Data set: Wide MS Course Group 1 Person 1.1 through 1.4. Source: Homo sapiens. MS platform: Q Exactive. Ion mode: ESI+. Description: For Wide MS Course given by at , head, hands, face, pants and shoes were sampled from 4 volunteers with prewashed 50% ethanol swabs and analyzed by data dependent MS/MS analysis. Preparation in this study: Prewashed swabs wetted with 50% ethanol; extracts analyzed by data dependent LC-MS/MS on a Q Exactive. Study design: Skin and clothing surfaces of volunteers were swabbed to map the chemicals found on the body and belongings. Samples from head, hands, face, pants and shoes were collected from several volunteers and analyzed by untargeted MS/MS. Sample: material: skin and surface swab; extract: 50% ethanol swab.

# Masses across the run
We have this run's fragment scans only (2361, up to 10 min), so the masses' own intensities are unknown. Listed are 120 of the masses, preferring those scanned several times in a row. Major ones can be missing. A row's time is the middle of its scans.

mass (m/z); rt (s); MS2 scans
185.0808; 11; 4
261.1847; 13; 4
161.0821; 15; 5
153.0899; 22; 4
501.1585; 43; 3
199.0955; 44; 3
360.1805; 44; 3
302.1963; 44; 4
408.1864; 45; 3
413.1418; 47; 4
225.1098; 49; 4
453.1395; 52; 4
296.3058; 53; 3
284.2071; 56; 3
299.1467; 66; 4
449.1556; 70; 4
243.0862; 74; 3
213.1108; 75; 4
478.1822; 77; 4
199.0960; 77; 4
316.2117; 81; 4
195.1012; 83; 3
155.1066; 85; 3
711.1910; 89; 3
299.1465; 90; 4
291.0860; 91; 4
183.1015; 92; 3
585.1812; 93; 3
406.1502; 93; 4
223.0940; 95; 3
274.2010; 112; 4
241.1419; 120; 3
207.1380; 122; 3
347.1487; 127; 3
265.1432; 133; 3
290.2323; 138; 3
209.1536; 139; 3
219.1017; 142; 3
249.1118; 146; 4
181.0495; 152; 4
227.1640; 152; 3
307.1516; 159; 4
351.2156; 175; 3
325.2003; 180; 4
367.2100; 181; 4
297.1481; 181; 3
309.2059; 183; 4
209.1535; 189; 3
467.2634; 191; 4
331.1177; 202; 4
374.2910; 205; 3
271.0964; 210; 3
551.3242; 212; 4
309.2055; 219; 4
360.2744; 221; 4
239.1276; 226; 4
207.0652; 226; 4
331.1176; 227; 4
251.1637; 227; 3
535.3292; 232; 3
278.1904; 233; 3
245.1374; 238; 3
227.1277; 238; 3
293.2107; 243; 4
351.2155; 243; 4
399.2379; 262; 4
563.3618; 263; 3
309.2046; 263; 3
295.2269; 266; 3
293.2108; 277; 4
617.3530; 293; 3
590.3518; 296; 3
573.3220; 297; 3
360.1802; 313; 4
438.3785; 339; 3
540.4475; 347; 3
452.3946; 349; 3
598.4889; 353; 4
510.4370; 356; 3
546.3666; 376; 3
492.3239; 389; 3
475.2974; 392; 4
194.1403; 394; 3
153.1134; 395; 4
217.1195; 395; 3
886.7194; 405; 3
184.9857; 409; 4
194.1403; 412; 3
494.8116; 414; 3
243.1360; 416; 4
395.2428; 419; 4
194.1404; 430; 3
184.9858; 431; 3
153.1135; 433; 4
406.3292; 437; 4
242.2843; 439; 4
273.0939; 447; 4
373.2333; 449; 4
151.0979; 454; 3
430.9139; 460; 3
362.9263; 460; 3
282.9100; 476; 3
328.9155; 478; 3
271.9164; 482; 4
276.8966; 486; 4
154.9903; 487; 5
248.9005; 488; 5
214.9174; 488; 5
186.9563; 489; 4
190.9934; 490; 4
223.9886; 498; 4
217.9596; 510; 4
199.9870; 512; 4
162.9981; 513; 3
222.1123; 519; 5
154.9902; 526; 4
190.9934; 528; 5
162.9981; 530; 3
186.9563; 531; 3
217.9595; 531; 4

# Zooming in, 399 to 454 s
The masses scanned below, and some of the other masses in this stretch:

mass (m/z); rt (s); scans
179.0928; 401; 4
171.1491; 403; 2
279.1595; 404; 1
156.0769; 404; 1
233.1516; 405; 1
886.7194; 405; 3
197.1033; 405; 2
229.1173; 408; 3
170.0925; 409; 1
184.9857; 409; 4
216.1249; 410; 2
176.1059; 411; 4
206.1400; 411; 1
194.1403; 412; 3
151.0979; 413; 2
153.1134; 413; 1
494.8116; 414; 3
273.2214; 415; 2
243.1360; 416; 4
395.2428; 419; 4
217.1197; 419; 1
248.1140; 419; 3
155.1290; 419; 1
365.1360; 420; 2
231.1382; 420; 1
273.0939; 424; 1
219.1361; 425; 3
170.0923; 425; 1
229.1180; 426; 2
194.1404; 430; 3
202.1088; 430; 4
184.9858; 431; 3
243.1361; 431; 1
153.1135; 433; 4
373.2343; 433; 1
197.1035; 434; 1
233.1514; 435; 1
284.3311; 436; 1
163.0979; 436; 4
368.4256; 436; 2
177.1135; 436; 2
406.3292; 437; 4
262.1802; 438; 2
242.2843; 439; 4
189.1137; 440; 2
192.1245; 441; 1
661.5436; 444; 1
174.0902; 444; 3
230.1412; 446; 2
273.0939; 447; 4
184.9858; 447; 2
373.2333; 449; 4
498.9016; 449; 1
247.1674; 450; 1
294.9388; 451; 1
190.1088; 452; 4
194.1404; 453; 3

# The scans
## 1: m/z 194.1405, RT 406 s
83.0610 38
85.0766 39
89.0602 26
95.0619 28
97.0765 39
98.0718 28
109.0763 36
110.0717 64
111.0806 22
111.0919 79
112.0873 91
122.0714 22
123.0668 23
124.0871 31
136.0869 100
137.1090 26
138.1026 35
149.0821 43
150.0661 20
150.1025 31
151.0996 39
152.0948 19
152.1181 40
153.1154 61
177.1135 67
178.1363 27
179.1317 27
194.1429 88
Ranked ion formulas (unconfirmed): C9H16N5+ 0.72. If C9H16N5+: fragments: 152.1181 C8H14N3+, 150.1025 C8H12N3+, 149.0821 C7H9N4+, 138.1026 C7H12N3+, 136.0869 C7H10N3+, 124.0871 C6H10N3+, 122.0714 C6H8N3+, 112.0873 C5H10N3+, 111.0919 C6H11N2+, 110.0717 C5H8N3+, 109.0763 C6H9N2+, 98.0718 C4H8N3+, 97.0765 C5H9N2+, 85.0766 C4H9N2+, 83.0610 C4H7N2+. Mass differences fit NH3 to 177.1135, C3H6 to 152.0948, C2H7N to 149.0821.

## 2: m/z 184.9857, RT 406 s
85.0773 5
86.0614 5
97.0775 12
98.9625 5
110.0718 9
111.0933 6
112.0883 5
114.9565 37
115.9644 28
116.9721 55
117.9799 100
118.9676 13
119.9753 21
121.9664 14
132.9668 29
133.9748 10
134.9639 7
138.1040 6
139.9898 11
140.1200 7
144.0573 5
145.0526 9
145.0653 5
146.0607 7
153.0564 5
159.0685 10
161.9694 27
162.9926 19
Likely inorganic or metal-containing ion. Estimated probability 0.80.

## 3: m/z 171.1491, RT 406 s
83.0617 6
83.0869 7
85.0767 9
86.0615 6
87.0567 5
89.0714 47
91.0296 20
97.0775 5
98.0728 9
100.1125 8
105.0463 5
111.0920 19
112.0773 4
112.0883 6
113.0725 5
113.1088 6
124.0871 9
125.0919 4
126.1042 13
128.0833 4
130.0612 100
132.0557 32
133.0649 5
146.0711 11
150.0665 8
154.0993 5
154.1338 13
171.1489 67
Best ion formula, uncertain: C9H19N2O+. A better scan would help confirm this.

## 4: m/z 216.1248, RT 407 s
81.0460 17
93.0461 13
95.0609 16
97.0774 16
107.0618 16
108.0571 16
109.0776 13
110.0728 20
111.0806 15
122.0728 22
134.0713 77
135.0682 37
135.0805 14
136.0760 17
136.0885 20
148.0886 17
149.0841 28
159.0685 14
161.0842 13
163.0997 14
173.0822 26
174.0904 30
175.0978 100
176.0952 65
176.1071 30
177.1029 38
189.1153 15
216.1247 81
Best ion formula, uncertain: C11H14N5+. This spectrum alone may not be enough to confirm it.

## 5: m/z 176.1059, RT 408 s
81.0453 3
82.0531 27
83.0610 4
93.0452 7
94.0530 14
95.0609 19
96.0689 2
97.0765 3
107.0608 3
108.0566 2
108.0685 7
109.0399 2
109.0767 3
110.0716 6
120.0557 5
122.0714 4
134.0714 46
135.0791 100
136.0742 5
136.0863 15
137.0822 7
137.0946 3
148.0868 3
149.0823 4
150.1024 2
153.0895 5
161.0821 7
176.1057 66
Best ion formula, uncertain: C11H14NO+. This spectrum alone may not be enough to confirm it.

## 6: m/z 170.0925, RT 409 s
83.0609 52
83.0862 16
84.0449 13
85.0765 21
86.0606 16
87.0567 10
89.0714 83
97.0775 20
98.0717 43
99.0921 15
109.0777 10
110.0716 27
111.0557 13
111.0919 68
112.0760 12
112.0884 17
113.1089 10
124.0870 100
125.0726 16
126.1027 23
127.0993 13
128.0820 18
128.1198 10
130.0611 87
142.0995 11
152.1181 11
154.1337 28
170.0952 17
Likely formula C7H11N3O2 ([M+H]+, ion C7H12N3O2+). Estimated probability 0.82.
Peak assignments:
  83.0609 C4H7N2+ (C3H5NO2 lost)
  83.0862 C6H11+ (CHN3O2 lost)
  84.0449 C4H6NO+ (C3H6N2O lost)
  85.0765 C4H9N2+ (C3H3NO2 lost)
  86.0606 C4H8NO+ (C3H4N2O lost)
  89.0714 C3H9N2O+ (C4H3NO lost)
  98.0717 C4H8N3+ (C3H4O2 lost)
  99.0921 C5H11N2+ (C2HNO2 lost)
  110.0716 C5H8N3+ (C2H4O2 lost)
  111.0557 C5H7N2O+ (C2H5NO lost)
  111.0919 C6H11N2+ (CHNO2 lost)
  112.0760 C6H10NO+ (CH2N2O lost)
  124.0870 C6H10N3+ (CH2O2 lost)
  126.1027 C6H12N3+ (CO2 lost)
  128.0820 C5H10N3O+ (C2H2O lost)
  130.0611 C4H8N3O2+ (C3H4 lost)

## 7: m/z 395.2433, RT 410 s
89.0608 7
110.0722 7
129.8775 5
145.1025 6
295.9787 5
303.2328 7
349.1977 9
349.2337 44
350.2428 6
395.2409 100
Best ion formula, uncertain: C22H35O6+. A better scan would help confirm this.

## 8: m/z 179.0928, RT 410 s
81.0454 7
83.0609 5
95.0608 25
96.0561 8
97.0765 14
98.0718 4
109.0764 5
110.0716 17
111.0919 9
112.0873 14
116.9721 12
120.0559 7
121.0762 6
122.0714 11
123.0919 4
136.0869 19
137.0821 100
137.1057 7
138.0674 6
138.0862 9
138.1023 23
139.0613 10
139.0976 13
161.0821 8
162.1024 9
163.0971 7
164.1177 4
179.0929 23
Likely formula C8H10N4O ([M+H]+, ion C8H11N4O+). Estimated probability 0.83.
Peak assignments:
  81.0454 C4H5N2+ (C4H6N2O lost)
  83.0609 C4H7N2+ (C4H4N2O lost)
  95.0608 C5H7N2+ (C3H4N2O lost)
  96.0561 C4H6N3+ (C4H5NO lost)
  97.0765 C5H9N2+ (C3H2N2O lost)
  98.0718 C4H8N3+ (C4H3NO lost)
  109.0764 C6H9N2+ (C2H2N2O lost)
  110.0716 C5H8N3+ (C3H3NO lost)
  111.0919 C6H11N2+ (C2N2O lost)
  112.0873 C5H10N3+ (C3HNO lost)
  120.0559 C6H6N3+ (C2H5NO lost)
  121.0762 C7H9N2+ (CH2N2O lost)
  122.0714 C6H8N3+ (C2H3NO lost)
  136.0869 C7H10N3+ (HNCO lost)
  137.0821 C6H9N4+ (C2H2O lost)
  139.0613 C5H7N4O+ (C3H4 lost)
  161.0821 C8H9N4+ (H2O lost)
  179.0929 C8H11N4O+ precursor

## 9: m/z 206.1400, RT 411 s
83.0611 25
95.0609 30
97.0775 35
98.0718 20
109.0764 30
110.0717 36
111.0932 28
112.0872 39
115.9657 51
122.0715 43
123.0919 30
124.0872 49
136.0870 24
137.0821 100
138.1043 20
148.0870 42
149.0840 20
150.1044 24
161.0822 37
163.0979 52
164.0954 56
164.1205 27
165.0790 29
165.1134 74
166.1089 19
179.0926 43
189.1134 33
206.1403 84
Best ion formula, uncertain: C10H16N5+. Estimated probability 0.68.
Peak assignments:
  83.0611 C4H7N2+
  95.0609 C5H7N2+
  98.0718 C4H8N3+
  109.0764 C6H9N2+ (C4H7N3 lost)
  110.0717 C5H8N3+ (C5H8N2 lost)
  112.0872 C5H10N3+ (C5H6N2 lost)
  122.0715 C6H8N3+ (C4H8N2 lost)
  124.0872 C6H10N3+ (C4H6N2 lost)
  136.0870 C7H10N3+ (C3H6N2 lost)
  137.0821 C6H9N4+ (C4H7N lost)
  148.0870 C8H10N3+ (C2H6N2 lost)
  161.0822 C8H9N4+ (C2H7N lost)
  163.0979 C8H11N4+ (C2H5N lost)
  165.1134 C8H13N4+ (C2H3N lost)
  166.1089 C7H12N5+ (C3H4 lost)
  189.1134 C10H13N4+ (NH3 lost)
  206.1403 C10H16N5+ precursor

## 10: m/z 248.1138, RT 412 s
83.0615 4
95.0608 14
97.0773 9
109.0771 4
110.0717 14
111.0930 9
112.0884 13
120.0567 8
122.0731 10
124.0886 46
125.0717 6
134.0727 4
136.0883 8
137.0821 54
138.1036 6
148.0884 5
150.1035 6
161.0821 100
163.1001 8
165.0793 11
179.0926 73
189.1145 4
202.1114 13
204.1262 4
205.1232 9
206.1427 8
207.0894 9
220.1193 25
Best ion formula, uncertain: C11H14N5O2+. Estimated probability 0.61.
Peak assignments:
  95.0608 C5H7N2+
  109.0771 C6H9N2+
  110.0717 C5H8N3+
  122.0731 C8H10O+•
  125.0717 C6H9N2O+
  137.0821 C6H9N4+
  150.1035 C8H12N3+ (C3H2N2O2 lost)
  161.0821 C8H9N4+ (C3H5NO2 lost)
  165.0793 C9H11NO2+•
  179.0926 C8H11N4O+ (C3H3NO lost)
  189.1145 C10H13N4+ (CHNO2 lost)
  220.1193 C10H14N5O+ (CO lost)

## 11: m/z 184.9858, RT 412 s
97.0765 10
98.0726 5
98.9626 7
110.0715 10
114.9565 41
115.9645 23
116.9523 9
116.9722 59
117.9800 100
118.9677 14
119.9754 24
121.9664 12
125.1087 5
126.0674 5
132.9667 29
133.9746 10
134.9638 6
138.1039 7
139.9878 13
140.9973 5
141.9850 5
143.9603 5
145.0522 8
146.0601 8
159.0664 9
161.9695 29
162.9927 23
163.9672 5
Likely inorganic or metal-containing ion. Estimated probability 0.80.

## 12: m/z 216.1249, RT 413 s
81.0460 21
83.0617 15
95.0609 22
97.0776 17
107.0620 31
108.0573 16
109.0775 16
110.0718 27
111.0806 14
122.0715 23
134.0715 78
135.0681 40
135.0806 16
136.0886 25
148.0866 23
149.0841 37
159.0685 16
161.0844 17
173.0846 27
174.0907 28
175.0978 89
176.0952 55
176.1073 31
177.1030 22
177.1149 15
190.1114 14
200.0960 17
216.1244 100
Best ion formula, uncertain: C11H14N5+. A better scan would help confirm this.

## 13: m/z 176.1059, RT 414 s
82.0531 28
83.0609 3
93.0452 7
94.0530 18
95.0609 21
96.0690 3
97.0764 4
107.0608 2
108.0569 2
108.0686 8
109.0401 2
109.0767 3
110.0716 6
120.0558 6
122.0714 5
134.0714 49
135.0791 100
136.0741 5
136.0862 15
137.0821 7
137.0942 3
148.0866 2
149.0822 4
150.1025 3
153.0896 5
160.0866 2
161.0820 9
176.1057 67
Best ion formula, uncertain: C11H14NO+. A better scan would help confirm this.

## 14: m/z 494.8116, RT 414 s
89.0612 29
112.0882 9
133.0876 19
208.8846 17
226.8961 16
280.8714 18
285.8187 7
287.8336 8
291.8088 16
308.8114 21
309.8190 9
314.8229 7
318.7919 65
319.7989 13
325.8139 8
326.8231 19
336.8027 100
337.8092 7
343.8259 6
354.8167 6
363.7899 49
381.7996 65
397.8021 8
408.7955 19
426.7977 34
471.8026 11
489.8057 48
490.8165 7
Likely inorganic or metal-containing ion. Estimated probability 0.80.

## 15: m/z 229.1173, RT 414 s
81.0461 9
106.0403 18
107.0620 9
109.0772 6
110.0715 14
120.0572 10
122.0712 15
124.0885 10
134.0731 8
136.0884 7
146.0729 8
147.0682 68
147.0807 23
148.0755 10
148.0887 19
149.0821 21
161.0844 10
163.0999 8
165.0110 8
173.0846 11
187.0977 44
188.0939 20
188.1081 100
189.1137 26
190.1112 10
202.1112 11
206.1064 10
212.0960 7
Low-mass fragments fit 149.0821 C7H9N4+, 122.0712 C6H8N3+, 110.0715 C5H8N3+.

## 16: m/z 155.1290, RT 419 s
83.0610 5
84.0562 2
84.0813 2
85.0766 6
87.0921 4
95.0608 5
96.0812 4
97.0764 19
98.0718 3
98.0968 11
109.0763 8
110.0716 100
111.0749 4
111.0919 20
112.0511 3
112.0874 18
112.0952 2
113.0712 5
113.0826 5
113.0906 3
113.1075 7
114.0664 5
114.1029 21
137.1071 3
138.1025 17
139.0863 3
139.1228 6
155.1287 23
Likely formula C7H14N4 ([M+H]+, ion C7H15N4+). Estimated probability 0.70.
Peak assignments:
  83.0610 C4H7N2+ (C3H8N2 lost)
  85.0766 C4H9N2+ (C3H6N2 lost)
  95.0608 C5H7N2+ (C2H8N2 lost)
  97.0764 C5H9N2+ (C2H6N2 lost)
  98.0968 C6H12N+ (CH3N3 lost)
  109.0763 C6H9N2+ (CH6N2 lost)
  110.0716 C5H8N3+ (C2H7N lost)
  111.0919 C6H11N2+ (CH4N2 lost)
  112.0874 C5H10N3+ (C2H5N lost)
  113.0826 C4H9N4+ (C3H6 lost)
  113.1075 C6H13N2+ (CH2N2 lost)
  114.1029 C5H12N3+ (C2H3N lost)
  138.1025 C7H12N3+ (NH3 lost)
  155.1287 C7H15N4+ precursor

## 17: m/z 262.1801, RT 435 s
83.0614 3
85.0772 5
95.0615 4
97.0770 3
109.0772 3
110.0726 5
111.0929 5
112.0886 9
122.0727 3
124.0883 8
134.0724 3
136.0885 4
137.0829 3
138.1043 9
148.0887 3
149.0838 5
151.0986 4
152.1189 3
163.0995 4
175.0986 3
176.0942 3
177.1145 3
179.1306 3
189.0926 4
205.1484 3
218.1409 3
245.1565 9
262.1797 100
Composition C16H24NO2+; not identified further. Estimated probability 0.93.
Peak assignments:
  122.0727 C8H10O+•
  134.0724 C9H10O+•
  136.0885 C9H12O+•
  137.0829 C8H11NO+•
  148.0887 C10H12O+•
  149.0838 C9H11NO+•
  151.0986 C9H13NO+•
  163.0995 C10H13NO+•
  175.0986 C11H13NO+•
  179.1306 C11H17NO+•
  262.1797 C16H24NO2+ precursor

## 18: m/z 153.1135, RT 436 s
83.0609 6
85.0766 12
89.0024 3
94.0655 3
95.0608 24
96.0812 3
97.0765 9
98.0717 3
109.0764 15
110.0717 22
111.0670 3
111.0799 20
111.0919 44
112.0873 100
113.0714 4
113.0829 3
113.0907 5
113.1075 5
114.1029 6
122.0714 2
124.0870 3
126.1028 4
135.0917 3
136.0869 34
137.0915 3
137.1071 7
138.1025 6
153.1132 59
Composition C7H13N4+; not identified further. Estimated probability 1.00.
Peak assignments:
  83.0609 C4H7N2+ (C3H6N2 lost)
  85.0766 C4H9N2+ (C3H4N2 lost)
  95.0608 C5H7N2+ (C2H6N2 lost)
  97.0765 C5H9N2+ (C2H4N2 lost)
  109.0764 C6H9N2+ (CH4N2 lost)
  110.0717 C5H8N3+ (C2H5N lost)
  111.0919 C6H11N2+ (CH2N2 lost)
  112.0873 C5H10N3+ (C2H3N lost)
  113.1075 C6H13N2+ (CN2 lost)
  114.1029 C5H12N3+ (C2HN lost)
  136.0869 C7H10N3+ (NH3 lost)
  153.1132 C7H13N4+ precursor

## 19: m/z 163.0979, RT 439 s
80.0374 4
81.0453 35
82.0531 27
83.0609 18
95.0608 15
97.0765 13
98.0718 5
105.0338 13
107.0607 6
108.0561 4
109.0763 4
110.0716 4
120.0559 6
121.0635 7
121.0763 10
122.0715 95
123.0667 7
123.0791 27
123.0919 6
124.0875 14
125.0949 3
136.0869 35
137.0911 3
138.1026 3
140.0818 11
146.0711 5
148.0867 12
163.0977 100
Composition C8H11N4+; not identified further. Estimated probability 1.00.
Peak assignments:
  81.0453 C4H5N2+ (C4H6N2 lost)
  83.0609 C4H7N2+ (C4H4N2 lost)
  95.0608 C5H7N2+ (C3H4N2 lost)
  97.0765 C5H9N2+ (C3H2N2 lost)
  98.0718 C4H8N3+ (C4H3N lost)
  107.0607 C6H7N2+ (C2H4N2 lost)
  110.0716 C5H8N3+ (C3H3N lost)
  120.0559 C6H6N3+ (C2H5N lost)
  121.0763 C7H9N2+ (CH2N2 lost)
  122.0715 C6H8N3+ (C2H3N lost)
  124.0875 C6H10N3+ (C2HN lost)
  136.0869 C7H10N3+ (HCN lost)
  146.0711 C8H8N3+ (NH3 lost)
  163.0977 C8H11N4+ precursor

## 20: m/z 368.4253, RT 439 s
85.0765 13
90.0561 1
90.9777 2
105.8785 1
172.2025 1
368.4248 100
Best ion formula, uncertain: C25H54N+.

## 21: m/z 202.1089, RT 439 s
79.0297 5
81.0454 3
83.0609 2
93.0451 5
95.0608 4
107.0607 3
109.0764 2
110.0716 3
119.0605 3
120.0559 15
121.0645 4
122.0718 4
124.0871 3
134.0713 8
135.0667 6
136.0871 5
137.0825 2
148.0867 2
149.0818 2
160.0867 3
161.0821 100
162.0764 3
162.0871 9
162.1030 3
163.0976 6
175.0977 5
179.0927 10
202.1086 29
Composition C10H12N5+; not identified further. Estimated probability 0.99.
Peak assignments:
  79.0297 C4H3N2+
  93.0451 C5H5N2+
  120.0559 C6H6N3+ (C4H6N2 lost)
  122.0718 C6H8N3+ (C4H4N2 lost)
  134.0713 C7H8N3+ (C3H4N2 lost)
  136.0871 C7H10N3+ (C3H2N2 lost)
  161.0821 C8H9N4+ (C2H3N lost)
  163.0976 C8H11N4+ (C2HN lost)
  175.0977 C9H11N4+ (HCN lost)
  202.1086 C10H12N5+ precursor

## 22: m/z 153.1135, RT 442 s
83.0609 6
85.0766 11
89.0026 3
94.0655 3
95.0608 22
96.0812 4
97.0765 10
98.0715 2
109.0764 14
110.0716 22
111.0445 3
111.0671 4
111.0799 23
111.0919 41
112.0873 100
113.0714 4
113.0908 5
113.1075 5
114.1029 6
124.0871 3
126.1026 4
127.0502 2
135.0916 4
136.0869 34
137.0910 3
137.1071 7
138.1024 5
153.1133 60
Composition C7H13N4+; not identified further. Estimated probability 1.00.
Peak assignments:
  83.0609 C4H7N2+ (C3H6N2 lost)
  85.0766 C4H9N2+ (C3H4N2 lost)
  95.0608 C5H7N2+ (C2H6N2 lost)
  96.0812 C6H10N+ (CH3N3 lost)
  97.0765 C5H9N2+ (C2H4N2 lost)
  109.0764 C6H9N2+ (CH4N2 lost)
  110.0716 C5H8N3+ (C2H5N lost)
  111.0919 C6H11N2+ (CH2N2 lost)
  112.0873 C5H10N3+ (C2H3N lost)
  113.1075 C6H13N2+ (CN2 lost)
  114.1029 C5H12N3+ (C2HN lost)
  126.1026 C6H12N3+ (HCN lost)
  136.0869 C7H10N3+ (NH3 lost)
  153.1133 C7H13N4+ precursor

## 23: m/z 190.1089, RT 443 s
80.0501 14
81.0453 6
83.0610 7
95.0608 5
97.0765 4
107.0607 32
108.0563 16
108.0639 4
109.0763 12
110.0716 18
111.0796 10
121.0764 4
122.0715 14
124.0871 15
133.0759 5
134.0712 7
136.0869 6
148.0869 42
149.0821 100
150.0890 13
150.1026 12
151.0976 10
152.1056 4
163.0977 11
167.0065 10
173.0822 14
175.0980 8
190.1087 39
Composition C9H12N5+; not identified further. Estimated probability 0.97.
Peak assignments:
  80.0501 C5H6N+
  81.0453 C4H5N2+
  83.0610 C4H7N2+
  95.0608 C5H7N2+ (C4H5N3 lost)
  97.0765 C5H9N2+ (C4H3N3 lost)
  107.0607 C6H7N2+ (C3H5N3 lost)
  108.0563 C5H6N3+ (C4H6N2 lost)
  109.0763 C6H9N2+ (C3H3N3 lost)
  110.0716 C5H8N3+ (C4H4N2 lost)
  121.0764 C7H9N2+ (C2H3N3 lost)
  122.0715 C6H8N3+ (C3H4N2 lost)
  124.0871 C6H10N3+ (C3H2N2 lost)
  133.0759 C8H9N2+ (CH3N3 lost)
  134.0712 C7H8N3+ (C2H4N2 lost)
  136.0869 C7H10N3+ (C2H2N2 lost)
  148.0869 C8H10N3+ (CH2N2 lost)
  149.0821 C7H9N4+ (C2H3N lost)
  150.1026 C8H12N3+ (CN2 lost)
  151.0976 C7H11N4+ (C2HN lost)
  163.0977 C8H11N4+ (HCN lost)
  173.0822 C9H9N4+ (NH3 lost)
  190.1087 C9H12N5+ precursor

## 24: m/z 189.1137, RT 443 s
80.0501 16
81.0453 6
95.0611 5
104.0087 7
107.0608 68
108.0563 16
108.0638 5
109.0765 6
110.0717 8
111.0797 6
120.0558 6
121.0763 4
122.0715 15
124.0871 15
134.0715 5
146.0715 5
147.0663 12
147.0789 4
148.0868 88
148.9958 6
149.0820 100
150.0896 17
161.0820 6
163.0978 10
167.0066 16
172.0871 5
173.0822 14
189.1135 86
Best ion formula, uncertain: C10H13N4+. Estimated probability 0.88.
Peak assignments:
  80.0501 C5H6N+
  81.0453 C4H5N2+
  95.0611 C5H7N2+ (C5H6N2 lost)
  107.0608 C6H7N2+ (C4H6N2 lost)
  108.0563 C5H6N3+ (C5H7N lost)
  109.0765 C6H9N2+ (C4H4N2 lost)
  110.0717 C5H8N3+ (C5H5N lost)
  120.0558 C6H6N3+ (C4H7N lost)
  121.0763 C7H9N2+ (C3H4N2 lost)
  122.0715 C6H8N3+ (C4H5N lost)
  124.0871 C6H10N3+ (C4H3N lost)
  134.0715 C7H8N3+ (C3H5N lost)
  146.0715 C8H8N3+ (C2H5N lost)
  147.0663 C7H7N4+ (C3H6 lost)
  148.0868 C8H10N3+ (C2H3N lost)
  149.0820 C7H9N4+ (C3H4 lost)
  150.0896 C7H10N4+•
  161.0820 C8H9N4+ (C2H4 lost)
  163.0978 C8H11N4+ (C2H2 lost)
  172.0871 C10H10N3+ (NH3 lost)
  173.0822 C9H9N4+ (CH4 lost)
  189.1135 C10H13N4+ precursor

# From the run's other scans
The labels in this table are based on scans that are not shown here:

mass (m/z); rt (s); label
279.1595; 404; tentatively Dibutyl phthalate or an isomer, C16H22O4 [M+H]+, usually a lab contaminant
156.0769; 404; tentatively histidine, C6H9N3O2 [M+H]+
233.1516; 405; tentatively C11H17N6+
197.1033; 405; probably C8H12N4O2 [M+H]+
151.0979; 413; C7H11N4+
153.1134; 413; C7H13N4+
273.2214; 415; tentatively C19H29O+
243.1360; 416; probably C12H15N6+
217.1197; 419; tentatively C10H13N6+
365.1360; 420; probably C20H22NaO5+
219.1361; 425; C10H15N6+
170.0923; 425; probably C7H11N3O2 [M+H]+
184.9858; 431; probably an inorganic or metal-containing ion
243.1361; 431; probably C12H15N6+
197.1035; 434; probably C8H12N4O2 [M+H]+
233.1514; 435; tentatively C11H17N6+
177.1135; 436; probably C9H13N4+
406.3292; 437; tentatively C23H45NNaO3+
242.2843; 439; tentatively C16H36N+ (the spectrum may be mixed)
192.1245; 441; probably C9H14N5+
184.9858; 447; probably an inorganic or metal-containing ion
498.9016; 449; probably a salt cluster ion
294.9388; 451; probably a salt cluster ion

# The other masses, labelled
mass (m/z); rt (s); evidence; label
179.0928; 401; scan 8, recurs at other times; probably C8H10N4O [M+H]+ (perhaps background, or a peak's tail)
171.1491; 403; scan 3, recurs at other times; tentatively C9H19N2O+ (perhaps background, or a peak's tail)
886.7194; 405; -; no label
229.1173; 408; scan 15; no label
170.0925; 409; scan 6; probably C7H11N3O2 [M+H]+
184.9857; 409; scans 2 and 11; probably an inorganic or metal-containing ion
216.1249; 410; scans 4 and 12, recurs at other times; tentatively C11H14N5+ (perhaps background, or a peak's tail)
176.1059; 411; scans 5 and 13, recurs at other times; tentatively C11H14NO+ (perhaps background, or a peak's tail)
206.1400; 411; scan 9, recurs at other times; tentatively C10H16N5+ (perhaps background, or a peak's tail)
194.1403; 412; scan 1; no label
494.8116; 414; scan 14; probably an inorganic or metal-containing ion
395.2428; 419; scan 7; tentatively C22H35O6+
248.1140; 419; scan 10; tentatively C11H14N5O2+
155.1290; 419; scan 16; probably C7H14N4 [M+H]+
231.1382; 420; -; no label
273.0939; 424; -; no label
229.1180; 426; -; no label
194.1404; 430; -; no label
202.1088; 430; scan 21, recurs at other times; C10H12N5+ (perhaps background, or a peak's tail)
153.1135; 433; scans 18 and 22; C7H13N4+
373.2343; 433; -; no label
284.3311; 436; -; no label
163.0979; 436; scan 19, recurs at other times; C8H11N4+ (perhaps background, or a peak's tail)
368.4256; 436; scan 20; tentatively C25H54N+
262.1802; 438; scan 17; C16H24NO2+
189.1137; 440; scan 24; tentatively C10H13N4+
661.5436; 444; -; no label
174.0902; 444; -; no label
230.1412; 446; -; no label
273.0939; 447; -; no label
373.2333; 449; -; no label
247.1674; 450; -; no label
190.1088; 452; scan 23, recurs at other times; C9H12N5+ (perhaps background, or a peak's tail)
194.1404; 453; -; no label